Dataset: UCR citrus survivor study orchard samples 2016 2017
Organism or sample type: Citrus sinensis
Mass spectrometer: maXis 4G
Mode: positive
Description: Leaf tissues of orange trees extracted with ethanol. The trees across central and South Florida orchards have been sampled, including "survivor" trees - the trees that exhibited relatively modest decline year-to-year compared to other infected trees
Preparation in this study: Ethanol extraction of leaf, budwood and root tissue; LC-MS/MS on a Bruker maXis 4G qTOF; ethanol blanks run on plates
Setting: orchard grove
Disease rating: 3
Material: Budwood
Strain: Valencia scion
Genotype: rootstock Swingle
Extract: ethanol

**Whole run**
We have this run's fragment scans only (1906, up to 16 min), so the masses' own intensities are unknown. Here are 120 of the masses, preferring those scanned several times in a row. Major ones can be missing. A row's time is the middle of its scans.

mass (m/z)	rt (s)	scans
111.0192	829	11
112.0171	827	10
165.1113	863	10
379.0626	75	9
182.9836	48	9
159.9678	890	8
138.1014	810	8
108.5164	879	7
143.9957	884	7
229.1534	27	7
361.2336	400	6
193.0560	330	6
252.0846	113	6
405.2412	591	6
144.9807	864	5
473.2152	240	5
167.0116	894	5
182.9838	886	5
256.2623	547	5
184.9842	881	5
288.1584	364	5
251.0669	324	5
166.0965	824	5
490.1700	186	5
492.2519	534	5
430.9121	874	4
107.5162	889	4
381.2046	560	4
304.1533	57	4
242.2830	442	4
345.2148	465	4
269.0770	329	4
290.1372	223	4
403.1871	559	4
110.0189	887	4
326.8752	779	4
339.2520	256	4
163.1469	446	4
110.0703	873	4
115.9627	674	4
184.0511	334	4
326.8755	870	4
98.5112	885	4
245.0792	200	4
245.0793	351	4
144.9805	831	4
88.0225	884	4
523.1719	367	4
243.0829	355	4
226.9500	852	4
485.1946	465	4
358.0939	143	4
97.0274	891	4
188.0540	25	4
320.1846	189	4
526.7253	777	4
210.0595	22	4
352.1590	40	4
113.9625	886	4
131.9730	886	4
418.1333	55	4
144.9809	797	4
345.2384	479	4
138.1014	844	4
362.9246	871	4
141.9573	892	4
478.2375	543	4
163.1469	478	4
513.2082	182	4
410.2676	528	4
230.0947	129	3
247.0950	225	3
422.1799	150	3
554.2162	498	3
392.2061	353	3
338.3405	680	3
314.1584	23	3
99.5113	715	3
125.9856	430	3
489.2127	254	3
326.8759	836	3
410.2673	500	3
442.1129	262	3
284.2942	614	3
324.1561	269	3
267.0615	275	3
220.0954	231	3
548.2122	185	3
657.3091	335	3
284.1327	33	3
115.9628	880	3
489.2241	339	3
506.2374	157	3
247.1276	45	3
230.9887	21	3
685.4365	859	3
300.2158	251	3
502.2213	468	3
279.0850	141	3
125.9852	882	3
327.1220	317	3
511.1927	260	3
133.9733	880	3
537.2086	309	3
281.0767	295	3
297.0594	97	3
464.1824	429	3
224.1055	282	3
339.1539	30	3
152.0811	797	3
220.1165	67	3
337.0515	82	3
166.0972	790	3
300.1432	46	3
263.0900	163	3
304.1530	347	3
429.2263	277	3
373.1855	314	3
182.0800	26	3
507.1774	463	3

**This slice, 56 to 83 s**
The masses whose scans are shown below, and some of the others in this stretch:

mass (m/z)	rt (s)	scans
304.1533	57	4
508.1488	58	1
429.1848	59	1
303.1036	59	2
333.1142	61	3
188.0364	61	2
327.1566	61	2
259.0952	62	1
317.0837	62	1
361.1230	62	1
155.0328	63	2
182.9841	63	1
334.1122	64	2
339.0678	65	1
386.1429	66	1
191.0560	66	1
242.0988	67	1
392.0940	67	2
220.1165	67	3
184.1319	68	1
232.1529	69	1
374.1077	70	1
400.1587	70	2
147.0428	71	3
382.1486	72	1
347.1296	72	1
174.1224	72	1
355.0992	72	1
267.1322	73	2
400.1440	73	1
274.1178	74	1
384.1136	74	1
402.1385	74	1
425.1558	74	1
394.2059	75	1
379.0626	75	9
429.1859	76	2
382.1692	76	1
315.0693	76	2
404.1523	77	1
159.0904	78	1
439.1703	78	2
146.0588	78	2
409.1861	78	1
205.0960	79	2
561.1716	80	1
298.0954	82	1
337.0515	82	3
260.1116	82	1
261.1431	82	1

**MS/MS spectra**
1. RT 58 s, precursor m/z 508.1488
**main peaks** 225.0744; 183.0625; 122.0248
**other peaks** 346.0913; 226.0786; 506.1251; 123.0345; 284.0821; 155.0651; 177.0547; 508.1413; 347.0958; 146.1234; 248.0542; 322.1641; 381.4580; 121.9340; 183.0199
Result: Likely formula C20H29NO12S ([M+H]+, ion C20H30NO12S+). Confidence 0.91.
Peak assignments: 508.1413 C20H30NO12S+ precursor; 346.0913 C14H20NO7S+ (C6H10O5 lost); 248.0542 C12H10NO5+; 225.0744 C11H13O5+; 183.0625 C9H11O4+; 177.0547 C10H9O3+; 122.0248 C3H8NO2S+
Candidates for C20H29NO12S [M+H]+, with the chance of each: COc1cc(C(CC(=O)O)SCC(N)C(=O)OC2OC(CO)C(O)C(O)C2O)cc(OC)c1O (in silico) (0.11); COc1cc(C(CC(=O)OC2OC(CO)C(O)C(O)C2O)SCC(N)C(=O)O)cc(OC)c1O (in silico) (0.03); not listed (0.86)

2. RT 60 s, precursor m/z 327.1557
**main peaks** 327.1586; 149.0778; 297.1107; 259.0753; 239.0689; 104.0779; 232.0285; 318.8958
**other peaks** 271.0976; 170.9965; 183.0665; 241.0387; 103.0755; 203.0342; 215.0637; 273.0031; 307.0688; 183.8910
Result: Best ion formula, uncertain: C20H23O4+. This scan alone may not settle the call. Much of the strong signal is not assigned to this ion.

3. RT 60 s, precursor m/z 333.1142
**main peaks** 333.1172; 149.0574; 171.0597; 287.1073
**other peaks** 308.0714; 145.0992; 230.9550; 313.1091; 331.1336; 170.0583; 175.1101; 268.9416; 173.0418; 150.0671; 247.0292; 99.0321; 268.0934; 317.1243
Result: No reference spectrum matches. No formula scored well. Precursor loses CH2O2 to 287.1073, C6H10O5 to 171.0597.

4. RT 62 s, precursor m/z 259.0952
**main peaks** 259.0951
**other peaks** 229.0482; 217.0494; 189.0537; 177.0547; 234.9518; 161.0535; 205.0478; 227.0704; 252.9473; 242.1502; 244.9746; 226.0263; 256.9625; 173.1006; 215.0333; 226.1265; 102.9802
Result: Best ion formula, uncertain: C15H15O4+. Confidence 0.87.
Peak assignments: 259.0951 C15H15O4+ precursor; 229.0482 C13H9O4+ (C2H6 lost); 227.0704 C14H11O3+ (CH4O lost); 217.0494 C12H9O4+ (C3H6 lost); 215.0333 C12H7O4+ (C3H8 lost); 205.0478 C11H9O4+ (C4H6 lost); 189.0537 C11H9O3+ (C4H6O lost); 177.0547 C10H9O3+ (C5H6O lost)

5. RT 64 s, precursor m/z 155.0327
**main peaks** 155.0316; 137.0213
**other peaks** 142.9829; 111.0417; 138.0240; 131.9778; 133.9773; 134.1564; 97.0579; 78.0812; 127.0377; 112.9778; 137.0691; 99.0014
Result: Likely formula C7H6O4 ([M+H]+, ion C7H7O4+). Confidence 0.88. Class: Benzene and substituted derivatives. This scan alone may not settle the call.
Peak assignments: 155.0316 C7H7O4+ precursor; 137.0213 C7H5O3+ (H2O lost)
Candidates for C7H6O4 [M+H]+, with the chance of each: 2,5-dihydroxybenzoic acid, O=C(O)c1cc(O)ccc1O (0.07); 2,3-Dihydroxybenzoic acid, O=C(O)c1cccc(O)c1O (0.07); 2,4-Dihydroxybenzoic acid, O=C(O)c1ccc(O)cc1O (0.05); not listed (0.81)

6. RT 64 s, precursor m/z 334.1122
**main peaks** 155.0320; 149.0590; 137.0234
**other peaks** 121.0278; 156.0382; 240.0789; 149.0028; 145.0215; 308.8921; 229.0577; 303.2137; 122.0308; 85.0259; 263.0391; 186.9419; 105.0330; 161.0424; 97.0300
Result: The ion is C13H20NO9+. This scan alone may not settle the call. Confidence 0.91.
Peak assignments: 263.0391 C9H11O9+ (C4H9N lost); 161.0424 C6H9O5+ (C7H11NO4 lost); 155.0320 C7H7O4+ (C6H13NO5 lost); 149.0590 C9H9O2+ (C4H11NO7 lost); 137.0234 C7H5O3+ (C6H15NO6 lost); 121.0278 C7H5O2+; 105.0330 C7H5O+

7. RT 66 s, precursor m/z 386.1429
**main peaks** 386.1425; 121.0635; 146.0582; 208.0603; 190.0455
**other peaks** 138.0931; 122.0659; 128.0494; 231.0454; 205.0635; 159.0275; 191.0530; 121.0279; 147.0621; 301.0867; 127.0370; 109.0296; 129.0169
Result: Likely formula C17H23NO9 ([M+H]+, ion C17H24NO9+). This scan alone may not settle the call. Confidence 0.89.
Peak assignments: 386.1425 C17H24NO9+ precursor; 208.0603 C10H10NO4+ (C7H14O5 lost); 205.0635 C15H9O+; 191.0530 C7H11O6+ (C10H13NO3 lost); 159.0275 C6H7O5+; 146.0582 C9H8NO+; 129.0169 C5H5O4+; 128.0494 C9H6N+; 127.0370 C6H7O3+; 121.0635 C8H9O+; 121.0279 C7H5O2+
Candidates for C17H23NO9 [M+H]+, with the chance of each: NCCc1ccc(OC2OC(COC(=O)CC(=O)O)C(O)C(O)C2O)cc1 (in silico) (0.18); not listed (0.82)

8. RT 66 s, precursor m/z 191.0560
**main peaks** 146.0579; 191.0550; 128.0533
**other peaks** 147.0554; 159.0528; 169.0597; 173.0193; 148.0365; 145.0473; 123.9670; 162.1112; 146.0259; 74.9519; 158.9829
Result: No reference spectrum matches. Ranked ion formulas (unconfirmed): C8H7N4O2+, score 0.68. If right, neutral C8H6N4O2, [M+H]+.

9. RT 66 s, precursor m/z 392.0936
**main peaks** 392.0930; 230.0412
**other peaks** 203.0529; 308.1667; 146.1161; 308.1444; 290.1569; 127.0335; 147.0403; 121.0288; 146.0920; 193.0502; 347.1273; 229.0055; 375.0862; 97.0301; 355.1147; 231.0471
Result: Likely formula C16H19NO9 ([M+Na]+, ion C16H19NNaO9+). This scan alone may not settle the call. Confidence 0.91.
Peak assignments: 392.0930 C16H19NNaO9+ precursor; 230.0412 C10H9NNaO4+ (C6H10O5 lost); 147.0403 C7H8NaO2+; 146.0920 C8H13NNa+; 121.0288 C7H5O2+
Candidates for C16H19NO9 [M+Na]+, with the chance of each: O=C(O)CC1(OC2OC(CO)C(O)C(O)C2O)C(=O)Nc2ccccc21 (0.15); not listed (0.85)

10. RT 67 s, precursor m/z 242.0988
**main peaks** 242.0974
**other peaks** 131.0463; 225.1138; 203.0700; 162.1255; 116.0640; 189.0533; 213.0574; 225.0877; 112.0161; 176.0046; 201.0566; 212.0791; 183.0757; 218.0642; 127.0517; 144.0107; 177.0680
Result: Best ion formula, uncertain: C9H17NNaO5+. This ion alone may not settle the call.

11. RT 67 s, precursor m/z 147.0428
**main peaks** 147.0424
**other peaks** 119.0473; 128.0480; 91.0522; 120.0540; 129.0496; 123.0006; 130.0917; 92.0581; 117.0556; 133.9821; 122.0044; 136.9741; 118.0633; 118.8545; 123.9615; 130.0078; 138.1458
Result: The ion is C9H7O2+. This scan alone may not settle the call. Confidence 0.92.
Peak assignments: 147.0424 C9H7O2+ precursor; 119.0473 C8H7O+ (CO lost); 91.0522 C7H7+ (C2O2 lost)

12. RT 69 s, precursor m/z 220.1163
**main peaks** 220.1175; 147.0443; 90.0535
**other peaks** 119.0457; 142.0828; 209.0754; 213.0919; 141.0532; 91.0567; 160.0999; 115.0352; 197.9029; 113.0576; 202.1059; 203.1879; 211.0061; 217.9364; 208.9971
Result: The ion is C9H18NO5+. This scan alone may not settle the call.

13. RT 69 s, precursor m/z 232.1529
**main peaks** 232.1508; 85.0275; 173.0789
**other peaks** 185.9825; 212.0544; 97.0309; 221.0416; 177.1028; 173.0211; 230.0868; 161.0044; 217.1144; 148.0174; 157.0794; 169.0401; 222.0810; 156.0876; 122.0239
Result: The ion is C11H22NO4+. This scan alone may not settle the call.

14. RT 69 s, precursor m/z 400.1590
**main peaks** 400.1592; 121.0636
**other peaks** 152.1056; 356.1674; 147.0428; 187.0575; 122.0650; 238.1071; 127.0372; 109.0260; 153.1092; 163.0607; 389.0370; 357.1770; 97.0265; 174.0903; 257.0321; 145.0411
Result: Likely formula C18H25NO9 ([M+H]+, ion C18H26NO9+). Confidence 0.95. Class: Organooxygen compounds.
Peak assignments: 400.1592 C18H26NO9+ precursor; 356.1674 C17H26NO7+ (CO2 lost); 238.1071 C12H16NO4+ (C6H10O5 lost); 187.0575 C8H11O5+; 152.1056 C9H14NO+; 147.0428 C9H7O2+; 127.0372 C6H7O3+; 121.0636 C8H9O+
Candidates for C18H25NO9 [M+H]+, with the chance of each: CNCCc1ccc(OC2OC(COC(=O)CC(=O)O)C(O)C(O)C2O)cc1 (in silico) (0.22); not listed (0.78)

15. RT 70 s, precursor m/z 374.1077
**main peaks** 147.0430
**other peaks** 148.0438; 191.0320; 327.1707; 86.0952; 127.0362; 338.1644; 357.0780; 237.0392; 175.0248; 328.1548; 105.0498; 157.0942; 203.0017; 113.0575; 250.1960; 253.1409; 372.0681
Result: Likely Coumaroyl + C6H9O8, O=C(C=Cc1ccc(O)cc1)OC(C(=O)O)C(O)C(O)C(O)C(=O)O or a close isomer (C15H16O10, [M+NH4]+). This scan alone may not settle the call. Confidence 0.70.
Peak assignments: 357.0780 C15H17O10+ (NH3 lost); 237.0392 C11H9O6+ (C4H11NO4 lost); 191.0320 C10H7O4+ (C5H13NO6 lost); 147.0430 C9H7O2+; 113.0575 C6H9O2+
Candidates for C15H16O10 [M+NH4]+, with the chance of each: Coumaroyl + C6H9O8, O=C(C=Cc1ccc(O)cc1)OC(C(=O)O)C(O)C(O)C(O)C(=O)O (0.41); O=C(C=Cc1ccc(OC(=O)C(O)CO)cc1)OOC(=O)C(O)CO (0.03); not listed (0.56)

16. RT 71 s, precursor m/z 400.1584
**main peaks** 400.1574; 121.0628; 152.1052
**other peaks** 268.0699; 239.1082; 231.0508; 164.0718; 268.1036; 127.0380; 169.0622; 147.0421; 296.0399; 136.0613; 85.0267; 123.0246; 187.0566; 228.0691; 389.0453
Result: Likely formula C18H25NO9 ([M+H]+, ion C18H26NO9+). Confidence 0.92. Class: Organooxygen compounds. This scan alone may not settle the call.
Peak assignments: 400.1574 C18H26NO9+ precursor; 228.0691 C6H14NO8+ (C12H12O lost); 169.0622 C12H9O+; 152.1052 C9H14NO+; 147.0421 C9H7O2+; 127.0380 C6H7O3+; 121.0628 C8H9O+; 85.0267 C4H5O2+
Candidates for C18H25NO9 [M+H]+, with the chance of each: CNCCc1ccc(OC2OC(COC(=O)CC(=O)O)C(O)C(O)C2O)cc1 (in silico) (0.20); not listed (0.80)

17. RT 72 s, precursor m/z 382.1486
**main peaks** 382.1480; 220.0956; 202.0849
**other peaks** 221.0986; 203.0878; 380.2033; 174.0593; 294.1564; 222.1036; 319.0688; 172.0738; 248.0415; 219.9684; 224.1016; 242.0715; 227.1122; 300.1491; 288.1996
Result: The ion is C18H24NO8+. This ion alone may not settle the call. Confidence 0.92.
Peak assignments: 382.1480 C18H24NO8+ precursor; 220.0956 C12H14NO3+ (C6H10O5 lost); 202.0849 C12H12NO2+ (C6H12O6 lost)

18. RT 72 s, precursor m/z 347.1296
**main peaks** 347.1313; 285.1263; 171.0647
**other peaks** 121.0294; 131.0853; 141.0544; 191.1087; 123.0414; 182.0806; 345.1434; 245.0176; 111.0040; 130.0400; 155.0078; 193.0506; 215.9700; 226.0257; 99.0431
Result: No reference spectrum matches. No formula scored well. Low-mass fragments fit 131.0853 C10H11+.

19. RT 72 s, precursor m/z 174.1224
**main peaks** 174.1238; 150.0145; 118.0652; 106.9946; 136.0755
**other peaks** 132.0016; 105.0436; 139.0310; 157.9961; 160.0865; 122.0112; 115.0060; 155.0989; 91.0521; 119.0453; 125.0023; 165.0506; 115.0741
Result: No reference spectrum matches. No formula scored well.

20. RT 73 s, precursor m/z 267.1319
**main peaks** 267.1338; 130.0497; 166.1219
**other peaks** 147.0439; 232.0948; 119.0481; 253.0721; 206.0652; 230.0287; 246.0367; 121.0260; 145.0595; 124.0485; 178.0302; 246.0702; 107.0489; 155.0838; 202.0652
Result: Best ion formula, uncertain: C13H19N2O4+. This scan alone may not settle the call.

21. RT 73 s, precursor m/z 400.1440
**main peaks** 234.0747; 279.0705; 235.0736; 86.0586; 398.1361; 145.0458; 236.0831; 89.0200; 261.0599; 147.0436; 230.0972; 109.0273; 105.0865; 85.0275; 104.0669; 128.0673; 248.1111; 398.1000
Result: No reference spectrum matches. No formula scored well. Low-mass fragments fit 86.0586 C4H8NO+.

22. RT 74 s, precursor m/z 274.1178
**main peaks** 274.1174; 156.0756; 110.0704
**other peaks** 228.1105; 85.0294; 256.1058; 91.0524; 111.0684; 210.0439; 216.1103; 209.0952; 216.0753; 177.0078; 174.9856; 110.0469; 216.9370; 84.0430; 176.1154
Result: [M+H]+ of C14H15N3O3, probably O=C(Cc1ccccc1)NC(Cc1cnc[nH]1)C(=O)O. Confidence 0.75. Class: Carboxylic acids and derivatives.
Peak assignments: 274.1174 C14H16N3O3+ precursor; 256.1058 C14H14N3O2+ (H2O lost); 228.1105 C13H14N3O+ (CH2O2 lost); 216.1103 C12H14N3O+ (C2H2O2 lost); 216.0753 C11H10N3O2+ (C3H6O lost); 176.1154 C10H14N3+ (C4H2O3 lost); 156.0756 C6H10N3O2+ (*NC(Cc1cnc[nH]1)C(=O)O); 110.0704 C5H8N3+ histidine immonium; 91.0524 C7H7+ benzyl/tropylium; 84.0430 C4H6NO+ (C10H10N2O2 lost)
Candidates for C14H15N3O3 [M+H]+, with the chance of each: O=C(Cc1ccccc1)NC(Cc1cnc[nH]1)C(=O)O (0.75); NC(Cc1cnc[nH]1)C(=O)OC(=O)Cc1ccccc1 (0.06); not listed (0.19)

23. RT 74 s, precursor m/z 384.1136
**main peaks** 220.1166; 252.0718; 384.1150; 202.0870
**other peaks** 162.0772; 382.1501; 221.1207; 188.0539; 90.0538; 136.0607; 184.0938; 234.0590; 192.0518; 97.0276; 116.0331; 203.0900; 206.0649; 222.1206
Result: The ion is C14H18N5O8+.

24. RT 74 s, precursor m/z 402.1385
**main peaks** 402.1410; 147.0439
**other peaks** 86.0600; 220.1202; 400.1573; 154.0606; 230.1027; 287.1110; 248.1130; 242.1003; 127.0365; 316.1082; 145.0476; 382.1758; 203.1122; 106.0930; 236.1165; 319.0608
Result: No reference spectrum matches. No formula scored well. Low-mass fragments fit 86.0600 C4H8NO+.

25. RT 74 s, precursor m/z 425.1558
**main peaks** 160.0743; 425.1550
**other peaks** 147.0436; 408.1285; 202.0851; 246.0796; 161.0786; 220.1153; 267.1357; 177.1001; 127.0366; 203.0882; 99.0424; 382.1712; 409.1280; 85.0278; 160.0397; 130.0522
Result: Likely formula C19H24N2O9 ([M+H]+, ion C19H25N2O9+). Confidence 0.90.
Peak assignments: 425.1550 C19H25N2O9+ precursor; 408.1285 C19H22NO9+ (NH3 lost); 267.1357 C18H19O2+ (CH6N2O7 lost); 246.0796 C6H16NO9+ (C13H9N lost); 220.1153 C9H18NO5+; 202.0851 C12H12NO2+; 177.1001 C10H13N2O+; 160.0743 C10H10NO+; 147.0436 C9H7O2+

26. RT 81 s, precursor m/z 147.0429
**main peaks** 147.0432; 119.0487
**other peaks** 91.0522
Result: The ion is C9H7O2+. Confidence 0.92.
Peak assignments: 147.0432 C9H7O2+ precursor; 119.0487 C8H7O+ (CO lost); 91.0522 C7H7+ (C2O2 lost)

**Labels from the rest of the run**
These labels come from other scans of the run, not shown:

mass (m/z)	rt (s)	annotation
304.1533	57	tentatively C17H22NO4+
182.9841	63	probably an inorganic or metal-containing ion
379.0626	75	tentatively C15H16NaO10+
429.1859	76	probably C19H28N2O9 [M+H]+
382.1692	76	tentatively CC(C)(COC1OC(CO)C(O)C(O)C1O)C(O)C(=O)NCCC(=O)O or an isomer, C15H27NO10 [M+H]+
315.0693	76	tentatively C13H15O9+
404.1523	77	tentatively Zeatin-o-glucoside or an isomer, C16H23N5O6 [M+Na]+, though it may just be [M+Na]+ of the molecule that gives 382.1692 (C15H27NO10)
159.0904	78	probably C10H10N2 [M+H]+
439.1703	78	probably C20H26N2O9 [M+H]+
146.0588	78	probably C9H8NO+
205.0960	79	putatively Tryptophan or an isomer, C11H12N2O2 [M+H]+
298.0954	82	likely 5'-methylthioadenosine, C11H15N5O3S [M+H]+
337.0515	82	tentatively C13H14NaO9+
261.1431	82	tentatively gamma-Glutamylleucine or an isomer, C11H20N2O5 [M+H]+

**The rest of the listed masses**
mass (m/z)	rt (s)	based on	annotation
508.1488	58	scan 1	probably C20H29NO12S [M+H]+
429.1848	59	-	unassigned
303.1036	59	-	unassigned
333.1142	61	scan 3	unassigned
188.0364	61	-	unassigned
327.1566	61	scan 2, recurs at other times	tentatively C20H23O4+ (the spectrum may be mixed) (perhaps background, or a peak's tail)
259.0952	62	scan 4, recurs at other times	tentatively C15H15O4+ (perhaps background, or a peak's tail)
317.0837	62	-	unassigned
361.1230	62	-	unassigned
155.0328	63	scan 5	probably C7H6O4 [M+H]+
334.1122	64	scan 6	probably C13H20NO9+
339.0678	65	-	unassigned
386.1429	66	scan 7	probably C17H23NO9 [M+H]+
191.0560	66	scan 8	unassigned
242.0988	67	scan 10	tentatively C9H17NNaO5+
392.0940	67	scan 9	probably C16H19NO9 [M+Na]+
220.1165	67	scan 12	probably C9H18NO5+
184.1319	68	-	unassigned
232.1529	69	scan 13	probably C11H22NO4+
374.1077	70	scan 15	likely Coumaroyl + C6H9O8 or an isomer, C15H16O10 [M+NH4]+
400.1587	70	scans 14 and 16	probably C18H25NO9 [M+H]+
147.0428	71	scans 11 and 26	probably C9H7O2+
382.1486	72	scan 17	probably C18H24NO8+
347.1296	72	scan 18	unassigned
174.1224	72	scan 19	unassigned
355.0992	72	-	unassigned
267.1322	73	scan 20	tentatively C13H19N2O4+
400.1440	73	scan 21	unassigned
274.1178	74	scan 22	likely O=C(Cc1ccccc1)NC(Cc1cnc[nH]1)C(=O)O, C14H15N3O3 [M+H]+
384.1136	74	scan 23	probably C14H18N5O8+
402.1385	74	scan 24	unassigned
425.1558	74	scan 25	probably C19H24N2O9 [M+H]+
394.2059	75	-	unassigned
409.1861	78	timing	probably [2M+H]+ of the molecule that gives 205.0960 (putatively Tryptophan or an isomer)
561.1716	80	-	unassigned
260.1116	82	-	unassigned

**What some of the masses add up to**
- At 79 s, 2 masses probably come from one molecule, putatively Tryptophan or an isomer (C11H12N2O2): 205.0960 [M+H]+ and 409.1861 [2M+H]+.